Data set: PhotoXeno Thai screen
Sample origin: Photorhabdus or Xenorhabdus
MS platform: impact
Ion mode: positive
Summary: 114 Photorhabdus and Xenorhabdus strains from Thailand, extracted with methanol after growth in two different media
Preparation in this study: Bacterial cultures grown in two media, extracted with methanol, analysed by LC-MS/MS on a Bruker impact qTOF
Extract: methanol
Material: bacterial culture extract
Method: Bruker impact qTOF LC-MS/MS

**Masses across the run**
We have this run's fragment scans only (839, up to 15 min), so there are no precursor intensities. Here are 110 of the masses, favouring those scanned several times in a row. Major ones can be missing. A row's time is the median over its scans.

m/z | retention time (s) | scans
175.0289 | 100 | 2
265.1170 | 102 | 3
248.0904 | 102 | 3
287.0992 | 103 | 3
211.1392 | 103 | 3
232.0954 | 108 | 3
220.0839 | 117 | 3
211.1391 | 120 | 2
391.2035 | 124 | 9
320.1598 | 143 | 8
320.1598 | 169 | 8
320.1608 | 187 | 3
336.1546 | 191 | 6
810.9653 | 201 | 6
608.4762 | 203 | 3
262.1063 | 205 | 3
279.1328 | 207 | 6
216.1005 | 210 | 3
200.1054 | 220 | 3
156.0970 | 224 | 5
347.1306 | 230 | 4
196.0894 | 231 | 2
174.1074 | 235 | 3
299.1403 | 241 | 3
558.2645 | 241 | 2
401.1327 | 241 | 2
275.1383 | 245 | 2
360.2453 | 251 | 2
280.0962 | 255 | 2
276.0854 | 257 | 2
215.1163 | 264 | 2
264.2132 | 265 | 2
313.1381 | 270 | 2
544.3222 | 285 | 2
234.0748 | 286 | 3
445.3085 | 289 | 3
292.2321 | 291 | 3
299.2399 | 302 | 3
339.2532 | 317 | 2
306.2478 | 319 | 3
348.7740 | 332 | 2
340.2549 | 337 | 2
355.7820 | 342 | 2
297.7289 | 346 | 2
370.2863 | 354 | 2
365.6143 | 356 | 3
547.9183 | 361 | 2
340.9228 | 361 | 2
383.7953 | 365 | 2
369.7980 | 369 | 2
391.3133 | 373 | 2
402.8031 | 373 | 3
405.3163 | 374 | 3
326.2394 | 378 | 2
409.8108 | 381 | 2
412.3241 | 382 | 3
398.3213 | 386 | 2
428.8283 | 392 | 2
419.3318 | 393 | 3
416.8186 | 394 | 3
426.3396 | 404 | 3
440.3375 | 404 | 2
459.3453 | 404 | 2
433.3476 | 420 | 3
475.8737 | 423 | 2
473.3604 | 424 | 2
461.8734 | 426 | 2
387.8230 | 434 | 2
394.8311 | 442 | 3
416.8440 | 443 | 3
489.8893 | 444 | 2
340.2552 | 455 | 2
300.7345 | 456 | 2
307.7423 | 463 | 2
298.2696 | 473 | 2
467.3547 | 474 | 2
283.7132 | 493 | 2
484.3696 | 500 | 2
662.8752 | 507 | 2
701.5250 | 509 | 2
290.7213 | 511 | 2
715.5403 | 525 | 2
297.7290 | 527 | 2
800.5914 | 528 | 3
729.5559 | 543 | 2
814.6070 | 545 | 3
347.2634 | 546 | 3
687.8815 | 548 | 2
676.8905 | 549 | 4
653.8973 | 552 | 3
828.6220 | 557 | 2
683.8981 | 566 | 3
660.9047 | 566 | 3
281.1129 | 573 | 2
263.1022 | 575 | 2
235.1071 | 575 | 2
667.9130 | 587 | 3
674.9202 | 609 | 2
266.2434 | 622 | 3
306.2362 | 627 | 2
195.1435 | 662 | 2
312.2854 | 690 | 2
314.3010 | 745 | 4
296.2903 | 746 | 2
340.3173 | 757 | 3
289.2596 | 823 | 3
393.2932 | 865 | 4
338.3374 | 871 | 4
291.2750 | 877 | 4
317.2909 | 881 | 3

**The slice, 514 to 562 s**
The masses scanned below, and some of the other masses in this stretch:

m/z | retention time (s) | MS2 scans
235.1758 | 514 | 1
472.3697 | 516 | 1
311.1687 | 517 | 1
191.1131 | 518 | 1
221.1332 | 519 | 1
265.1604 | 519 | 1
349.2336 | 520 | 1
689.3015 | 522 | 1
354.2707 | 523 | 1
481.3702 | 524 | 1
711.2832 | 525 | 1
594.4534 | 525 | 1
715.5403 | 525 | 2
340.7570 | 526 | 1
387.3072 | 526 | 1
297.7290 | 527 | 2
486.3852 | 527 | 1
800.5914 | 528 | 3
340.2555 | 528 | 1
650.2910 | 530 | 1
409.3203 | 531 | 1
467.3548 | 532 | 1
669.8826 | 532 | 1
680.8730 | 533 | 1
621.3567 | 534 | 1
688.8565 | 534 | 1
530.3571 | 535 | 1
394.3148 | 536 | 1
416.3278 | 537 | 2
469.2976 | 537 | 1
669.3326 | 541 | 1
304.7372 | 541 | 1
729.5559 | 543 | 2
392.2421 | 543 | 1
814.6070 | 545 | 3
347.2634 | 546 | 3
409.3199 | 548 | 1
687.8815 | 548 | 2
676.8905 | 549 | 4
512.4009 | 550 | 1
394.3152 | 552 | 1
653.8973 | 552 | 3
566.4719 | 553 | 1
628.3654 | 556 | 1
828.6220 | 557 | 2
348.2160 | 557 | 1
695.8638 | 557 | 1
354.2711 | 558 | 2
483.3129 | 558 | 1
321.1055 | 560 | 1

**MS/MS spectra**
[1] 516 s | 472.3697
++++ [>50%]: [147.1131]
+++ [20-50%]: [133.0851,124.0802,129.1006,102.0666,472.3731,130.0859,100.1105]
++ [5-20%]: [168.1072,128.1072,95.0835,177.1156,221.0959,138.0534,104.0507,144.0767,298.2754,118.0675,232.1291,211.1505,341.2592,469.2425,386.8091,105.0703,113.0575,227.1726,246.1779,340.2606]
Ion C25H50N3O5+, likely [M+H]+ of C25H49N3O5; structure open. Estimated probability 0.88. Class: Polypeptides. This scan alone may not settle the call.
Assigned peaks: 472.3731 precursor | 341.2592 C22H33N2O+ | 298.2754 C18H36NO2+ | 246.1779 C11H24N3O3+ | 227.1726 C12H23N2O2+ | 221.0959 C16H13O+ | 147.1131 C6H15N2O2+ | 144.0767 C5H10N3O2+ | 138.0534 C7H8NO2+ | 130.0859 C6H12NO2+ | 128.1072 C7H14NO+ | 105.0703 C8H9+ | 104.0507 C7H6N+ | 102.0666 C3H8N3O+ | 100.1105 C6H14N+ | 95.0835 C7H11+

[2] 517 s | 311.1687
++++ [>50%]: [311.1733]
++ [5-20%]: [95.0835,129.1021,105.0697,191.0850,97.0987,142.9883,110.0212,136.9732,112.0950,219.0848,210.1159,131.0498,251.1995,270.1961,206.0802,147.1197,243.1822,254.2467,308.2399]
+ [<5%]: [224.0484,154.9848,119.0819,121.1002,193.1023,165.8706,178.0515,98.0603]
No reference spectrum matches. Formula: undetermined. Fragments with one fitting formula: 97.0987 C7H13+.

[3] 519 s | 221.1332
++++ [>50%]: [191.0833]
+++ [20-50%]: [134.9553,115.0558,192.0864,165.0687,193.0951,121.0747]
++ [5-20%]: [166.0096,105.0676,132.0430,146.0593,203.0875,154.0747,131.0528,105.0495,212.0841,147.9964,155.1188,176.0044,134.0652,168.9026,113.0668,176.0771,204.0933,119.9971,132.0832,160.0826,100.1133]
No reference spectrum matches. Formula: undetermined. Neutral losses: C2H7N to 176.0771. Fragments with one fitting formula: 100.1133 C6H14N+.

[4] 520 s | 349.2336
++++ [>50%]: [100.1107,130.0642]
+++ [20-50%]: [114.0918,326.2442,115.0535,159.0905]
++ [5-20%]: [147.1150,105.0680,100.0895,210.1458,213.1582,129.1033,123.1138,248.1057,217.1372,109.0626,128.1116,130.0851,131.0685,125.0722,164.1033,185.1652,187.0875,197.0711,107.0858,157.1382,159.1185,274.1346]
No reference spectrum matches. Formula: undetermined. Fragments with one fitting formula: 107.0858 C8H11+, 100.1107 C6H14N+.

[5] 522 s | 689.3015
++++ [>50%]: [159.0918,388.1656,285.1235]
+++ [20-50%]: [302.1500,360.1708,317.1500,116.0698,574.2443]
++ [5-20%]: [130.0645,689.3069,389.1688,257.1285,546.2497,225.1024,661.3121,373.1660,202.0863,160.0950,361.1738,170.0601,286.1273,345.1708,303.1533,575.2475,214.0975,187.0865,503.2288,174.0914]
[M+H]+ of xeneprotide A (C39H40N6O6); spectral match. CC1OC(=O)C2CCCN2C(=O)C(Cc2c[nH]c3ccccc23)NC(=O)C(Cc2c[nH]c3ccccc23)NC(=O)C1NC(=O)Cc1ccccc1. (Peptidomimetics).
Assigned peaks: 689.3069 precursor | 661.3121 C38H41N6O5+ (loss of CO) | 574.2443 C34H32N5O4+ | 225.1024 C14H13N2O+ | 214.0975 C12H12N3O+ | 202.0863 C12H12NO2+ | 187.0865 C11H11N2O+ | 174.0914 C11H12NO+ | 170.0601 C11H8NO+ | 159.0918 C10H11N2+ tryptophan immonium | 130.0645 C9H8N+ indolylmethyl (quinolinium) | 116.0698 C5H10NO2+

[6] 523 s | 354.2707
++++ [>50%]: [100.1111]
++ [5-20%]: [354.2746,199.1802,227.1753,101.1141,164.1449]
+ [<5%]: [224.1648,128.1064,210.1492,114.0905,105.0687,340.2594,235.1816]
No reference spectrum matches. Ranked ion formulas (unconfirmed): C19H36N3O3+, score 0.19. Fragments with one fitting formula: 100.1111 C6H14N+.

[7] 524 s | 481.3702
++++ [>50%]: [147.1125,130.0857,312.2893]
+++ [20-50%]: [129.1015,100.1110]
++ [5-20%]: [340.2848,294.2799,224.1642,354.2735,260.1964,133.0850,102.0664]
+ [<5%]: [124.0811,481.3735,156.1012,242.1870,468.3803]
Tentative composition C26H49N4O4+. Estimated probability 0.54.
Assigned peaks: 481.3735 precursor | 340.2848 C20H38NO3+ | 312.2893 C19H38NO2+ | 294.2799 C19H36NO+ | 224.1642 C13H22NO2+ | 147.1125 C6H15N2O2+ | 130.0857 C6H12NO2+ | 102.0664 C3H8N3O+ | 100.1110 C6H14N+

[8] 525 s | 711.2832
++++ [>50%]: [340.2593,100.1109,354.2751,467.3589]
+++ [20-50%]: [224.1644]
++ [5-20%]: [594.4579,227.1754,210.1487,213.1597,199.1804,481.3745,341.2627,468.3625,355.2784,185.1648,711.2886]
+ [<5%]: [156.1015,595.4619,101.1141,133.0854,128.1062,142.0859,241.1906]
Elutes with scan 5, and the two masses fit one molecule, C39H40N6O6, as [M+H]+ there and [M+Na]+ here. So this ion is probably C39H40N6NaO6+.

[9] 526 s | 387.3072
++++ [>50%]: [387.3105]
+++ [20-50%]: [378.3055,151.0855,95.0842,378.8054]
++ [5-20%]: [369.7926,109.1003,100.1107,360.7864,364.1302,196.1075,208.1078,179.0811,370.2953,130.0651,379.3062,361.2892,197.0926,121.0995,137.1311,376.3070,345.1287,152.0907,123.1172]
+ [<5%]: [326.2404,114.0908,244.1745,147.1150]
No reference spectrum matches. Formula: undetermined. Fragments with one fitting formula: 123.1172 C9H15+, 100.1107 C6H14N+.

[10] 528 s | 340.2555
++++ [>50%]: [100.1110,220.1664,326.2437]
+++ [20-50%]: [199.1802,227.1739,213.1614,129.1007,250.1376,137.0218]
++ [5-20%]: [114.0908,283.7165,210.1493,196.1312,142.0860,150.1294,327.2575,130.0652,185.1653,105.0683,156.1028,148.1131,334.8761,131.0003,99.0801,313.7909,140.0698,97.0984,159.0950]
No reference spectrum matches. Ranked ion formulas (unconfirmed): C18H34N3O3+, score 0.24. Fragments with one fitting formula: 100.1110 C6H14N+.

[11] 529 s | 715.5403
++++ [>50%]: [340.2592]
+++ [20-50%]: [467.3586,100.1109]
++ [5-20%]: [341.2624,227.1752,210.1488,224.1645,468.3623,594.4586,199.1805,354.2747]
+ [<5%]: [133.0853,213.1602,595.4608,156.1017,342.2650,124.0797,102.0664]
Tentative composition C40H71N6O5+. Estimated probability 0.65.
Assigned peaks: 227.1752 C12H23N2O2+ | 224.1645 C13H22NO2+ | 210.1488 C12H20NO2+ | 199.1805 C11H23N2O+ | 100.1109 C6H14N+

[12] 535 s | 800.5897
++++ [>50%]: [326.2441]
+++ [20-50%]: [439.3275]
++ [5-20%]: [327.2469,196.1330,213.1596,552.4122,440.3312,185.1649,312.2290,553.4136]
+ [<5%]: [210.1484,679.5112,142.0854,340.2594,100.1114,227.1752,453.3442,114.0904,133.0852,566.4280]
Ion C44H78N7O6+, likely [M+H]+ of C44H77N7O6; structure open. Estimated probability 0.78. Class: Carboxylic acids and derivatives.
Ranked candidates for C44H77N7O6 [M+H]+: CNC(C(=O)NC(C(=O)N(C)C(C(=O)N(C)C(C(=O)N(C)C(C(=O)N(C)C(CC(C)C)C(=O)NCCc1ccccc1)C(C)C)C(C)C)C(C)C)C(C)C)C(C)C (in silico) (0.12) | Rhabdopeptide 5, CNC(CC(C)C)C(=O)N(C)C(C(=O)NC(C(=O)N(C)C(C(=O)N(C)C(C(=O)N(C)C(C(=O)NCCc1ccccc1)C(C)C)C(C)C)C(C)C)C(C)C)C(C)C (0.06) | something else (0.82)
Assigned peaks: 213.1596 C11H21N2O2+ | 210.1484 C12H20NO2+ | 196.1330 C11H18NO2+ | 185.1649 C10H21N2O+ | 142.0854 C7H12NO2+

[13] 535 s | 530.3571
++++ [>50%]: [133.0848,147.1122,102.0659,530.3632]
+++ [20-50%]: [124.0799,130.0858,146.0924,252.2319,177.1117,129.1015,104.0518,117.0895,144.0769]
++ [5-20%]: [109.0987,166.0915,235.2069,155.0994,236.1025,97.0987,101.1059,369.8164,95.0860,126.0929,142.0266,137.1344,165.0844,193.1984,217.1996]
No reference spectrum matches. Formula: undetermined. Fragments with one fitting formula: 101.1059 C5H13N2+, 97.0987 C7H13+, 95.0860 C7H11+.

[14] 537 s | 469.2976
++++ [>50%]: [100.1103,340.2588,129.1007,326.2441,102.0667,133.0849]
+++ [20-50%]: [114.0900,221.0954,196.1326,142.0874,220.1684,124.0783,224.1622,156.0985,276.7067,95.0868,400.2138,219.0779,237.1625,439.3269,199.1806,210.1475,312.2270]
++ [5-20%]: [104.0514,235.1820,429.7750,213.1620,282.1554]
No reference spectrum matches. Formula: undetermined. Neutral losses: C5H7NO3 to 340.2588. Fragments with one fitting formula: 100.1103 C6H14N+, 95.0868 C7H11+.

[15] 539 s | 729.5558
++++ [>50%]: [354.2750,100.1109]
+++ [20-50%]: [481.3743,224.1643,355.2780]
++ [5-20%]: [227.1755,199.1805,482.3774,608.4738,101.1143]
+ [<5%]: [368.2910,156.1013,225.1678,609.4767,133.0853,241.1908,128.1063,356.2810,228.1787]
Ion C41H73N6O5+, likely [M+H]+ of C41H72N6O5; structure open. Estimated probability 0.82. Class: Carboxylic acids and derivatives.
Ranked candidates for C41H72N6O5 [M+H]+: CNC(CC(C)C)C(=O)N(C)C(CC(C)C)C(=O)NC(C(=O)N(C)C(CC(C)C)C(=O)N(C)C(CC(C)C)C(=O)NCCc1ccccc1)C(C)C (0.06) | CNC(CC(C)C)C(=O)NC(C(=O)N(C)C(CC(C)C)C(=O)N(C)C(CC(C)C)C(=O)N(C)C(CC(C)C)C(=O)NCCc1ccccc1)C(C)C (in silico) (0.06) | something else (0.88)
Assigned peaks: 224.1643 C13H22NO2+ | 199.1805 C11H23N2O+ | 156.1013 C8H14NO2+ | 100.1109 C6H14N+

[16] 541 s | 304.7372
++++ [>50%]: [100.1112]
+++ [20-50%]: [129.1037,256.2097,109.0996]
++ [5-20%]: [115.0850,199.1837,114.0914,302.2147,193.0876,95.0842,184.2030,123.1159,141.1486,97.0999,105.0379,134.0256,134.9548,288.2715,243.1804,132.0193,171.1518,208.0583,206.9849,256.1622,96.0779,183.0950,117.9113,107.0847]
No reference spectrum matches. Formula: undetermined. Fragments with one fitting formula: 100.1112 C6H14N+, 97.0999 C7H13+.

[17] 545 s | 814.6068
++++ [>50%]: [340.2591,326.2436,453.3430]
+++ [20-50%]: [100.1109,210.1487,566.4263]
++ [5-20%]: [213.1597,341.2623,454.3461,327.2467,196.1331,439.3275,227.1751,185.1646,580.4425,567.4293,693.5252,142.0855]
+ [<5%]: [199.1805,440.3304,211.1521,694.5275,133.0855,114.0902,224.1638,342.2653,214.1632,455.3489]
Tentative composition C45H80N7O6+. Estimated probability 0.51.
Assigned peaks: 227.1751 C12H23N2O2+ | 213.1597 C11H21N2O2+ | 210.1487 C12H20NO2+ | 199.1805 C11H23N2O+ | 196.1331 C11H18NO2+ | 185.1646 C10H21N2O+ | 142.0855 C7H12NO2+ | 100.1109 C6H14N+

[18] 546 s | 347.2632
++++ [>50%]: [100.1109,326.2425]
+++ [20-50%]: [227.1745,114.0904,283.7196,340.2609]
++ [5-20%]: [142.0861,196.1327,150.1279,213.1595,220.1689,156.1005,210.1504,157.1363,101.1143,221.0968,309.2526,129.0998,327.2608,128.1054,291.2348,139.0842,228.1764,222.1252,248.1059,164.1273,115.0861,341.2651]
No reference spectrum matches. Formula: undetermined. Fragments with one fitting formula: 150.1279 C10H16N+, 115.0861 C5H11N2O+, 100.1109 C6H14N+.

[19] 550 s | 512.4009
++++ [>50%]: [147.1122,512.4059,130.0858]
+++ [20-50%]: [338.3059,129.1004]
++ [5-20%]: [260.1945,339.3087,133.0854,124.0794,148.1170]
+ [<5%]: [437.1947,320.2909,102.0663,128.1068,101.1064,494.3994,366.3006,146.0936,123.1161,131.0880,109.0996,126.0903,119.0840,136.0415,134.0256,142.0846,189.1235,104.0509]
Ion C28H54N3O5+, likely [M+H]+ of C28H53N3O5; structure open. Estimated probability 0.80.
Assigned peaks: 512.4059 precursor | 338.3059 C21H40NO2+ | 260.1945 C12H26N3O3+ | 147.1122 C6H15N2O2+ | 130.0858 C6H12NO2+

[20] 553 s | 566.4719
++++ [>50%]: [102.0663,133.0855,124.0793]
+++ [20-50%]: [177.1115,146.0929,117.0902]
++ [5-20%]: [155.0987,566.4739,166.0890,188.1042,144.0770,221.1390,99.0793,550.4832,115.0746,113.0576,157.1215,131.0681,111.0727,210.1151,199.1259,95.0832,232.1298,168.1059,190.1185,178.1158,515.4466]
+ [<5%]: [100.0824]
Ion C34H64NO5+, likely [M+NH4]+ of C34H60O5; structure open. This scan alone may not settle the call. Estimated probability 0.73.
Assigned peaks: 566.4739 precursor | 232.1298 C14H18NO2+ | 188.1042 C12H14NO+ | 157.1215 C9H17O2+ | 131.0681 C6H11O3+ | 117.0902 C6H13O2+ | 115.0746 C6H11O2+ | 113.0576 C6H9O2+ | 99.0793 C6H11O+ | 95.0832 C7H11+

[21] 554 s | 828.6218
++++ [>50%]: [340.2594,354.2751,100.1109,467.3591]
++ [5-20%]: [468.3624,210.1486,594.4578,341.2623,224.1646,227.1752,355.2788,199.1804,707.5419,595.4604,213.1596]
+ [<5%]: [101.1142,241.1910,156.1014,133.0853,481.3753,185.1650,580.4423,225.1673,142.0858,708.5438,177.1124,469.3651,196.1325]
Tentative composition C46H82N7O6+. Estimated probability 0.51.
Assigned peaks: 227.1752 C12H23N2O2+ | 224.1646 C13H22NO2+ | 213.1596 C11H21N2O2+ | 210.1486 C12H20NO2+ | 199.1804 C11H23N2O+ | 156.1014 C8H14NO2+ | 100.1109 C6H14N+

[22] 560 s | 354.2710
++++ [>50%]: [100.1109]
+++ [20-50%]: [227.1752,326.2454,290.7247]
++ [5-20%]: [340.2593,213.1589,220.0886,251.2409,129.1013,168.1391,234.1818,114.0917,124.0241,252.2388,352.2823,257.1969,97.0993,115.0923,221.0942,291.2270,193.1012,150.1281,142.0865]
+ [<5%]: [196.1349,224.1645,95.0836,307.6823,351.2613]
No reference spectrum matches. Ranked ion formulas (unconfirmed): C19H36N3O3+, score 0.13. Fragments with one fitting formula: 150.1281 C10H16N+, 100.1109 C6H14N+, 97.0993 C7H13+.

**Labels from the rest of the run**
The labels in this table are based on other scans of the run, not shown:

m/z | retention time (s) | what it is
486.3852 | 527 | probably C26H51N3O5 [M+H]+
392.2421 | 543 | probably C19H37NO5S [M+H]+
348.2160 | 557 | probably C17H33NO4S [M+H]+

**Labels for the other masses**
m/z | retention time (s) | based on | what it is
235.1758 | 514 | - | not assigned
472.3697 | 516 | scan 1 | probably C25H49N3O5 [M+H]+
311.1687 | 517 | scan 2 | not assigned
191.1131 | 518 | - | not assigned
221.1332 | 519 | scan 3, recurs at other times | not assigned (perhaps background, or a peak's tail)
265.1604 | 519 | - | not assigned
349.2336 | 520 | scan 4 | not assigned
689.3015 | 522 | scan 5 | putatively xeneprotide A, C39H40N6O6 [M+H]+
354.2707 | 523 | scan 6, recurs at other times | not assigned (perhaps background, or a peak's tail)
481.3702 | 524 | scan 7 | tentatively C26H49N4O4+
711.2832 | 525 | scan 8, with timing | probably [M+Na]+ of the molecule that gives 689.3015 (putatively xeneprotide A)
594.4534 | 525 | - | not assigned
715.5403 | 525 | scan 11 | tentatively C40H71N6O5+
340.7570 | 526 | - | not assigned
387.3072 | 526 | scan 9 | not assigned
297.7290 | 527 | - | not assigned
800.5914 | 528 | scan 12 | probably C44H77N7O6 [M+H]+
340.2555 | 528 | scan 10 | not assigned
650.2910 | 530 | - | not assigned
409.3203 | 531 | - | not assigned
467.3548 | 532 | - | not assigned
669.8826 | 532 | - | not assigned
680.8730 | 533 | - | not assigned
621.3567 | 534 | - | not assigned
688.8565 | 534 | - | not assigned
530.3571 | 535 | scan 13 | not assigned
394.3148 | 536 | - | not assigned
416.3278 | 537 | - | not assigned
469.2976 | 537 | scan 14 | not assigned
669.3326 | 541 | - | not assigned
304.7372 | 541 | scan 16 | not assigned
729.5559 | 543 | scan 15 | probably C41H72N6O5 [M+H]+
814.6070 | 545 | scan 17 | tentatively C45H80N7O6+
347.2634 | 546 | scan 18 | not assigned
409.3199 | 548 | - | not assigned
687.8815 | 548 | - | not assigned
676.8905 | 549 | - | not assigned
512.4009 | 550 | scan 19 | probably C28H53N3O5 [M+H]+
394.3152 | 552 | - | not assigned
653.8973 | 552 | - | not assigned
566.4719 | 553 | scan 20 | probably C34H60O5 [M+NH4]+
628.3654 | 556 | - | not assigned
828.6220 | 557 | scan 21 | tentatively C46H82N7O6+
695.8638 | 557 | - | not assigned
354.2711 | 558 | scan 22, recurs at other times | not assigned (perhaps background, or a peak's tail)
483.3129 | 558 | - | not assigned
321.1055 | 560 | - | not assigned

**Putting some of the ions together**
- At 522 s, 2 masses probably come from one molecule, putatively xeneprotide A (C39H40N6O6): 689.3015 [M+H]+ and 711.2832 [M+Na]+.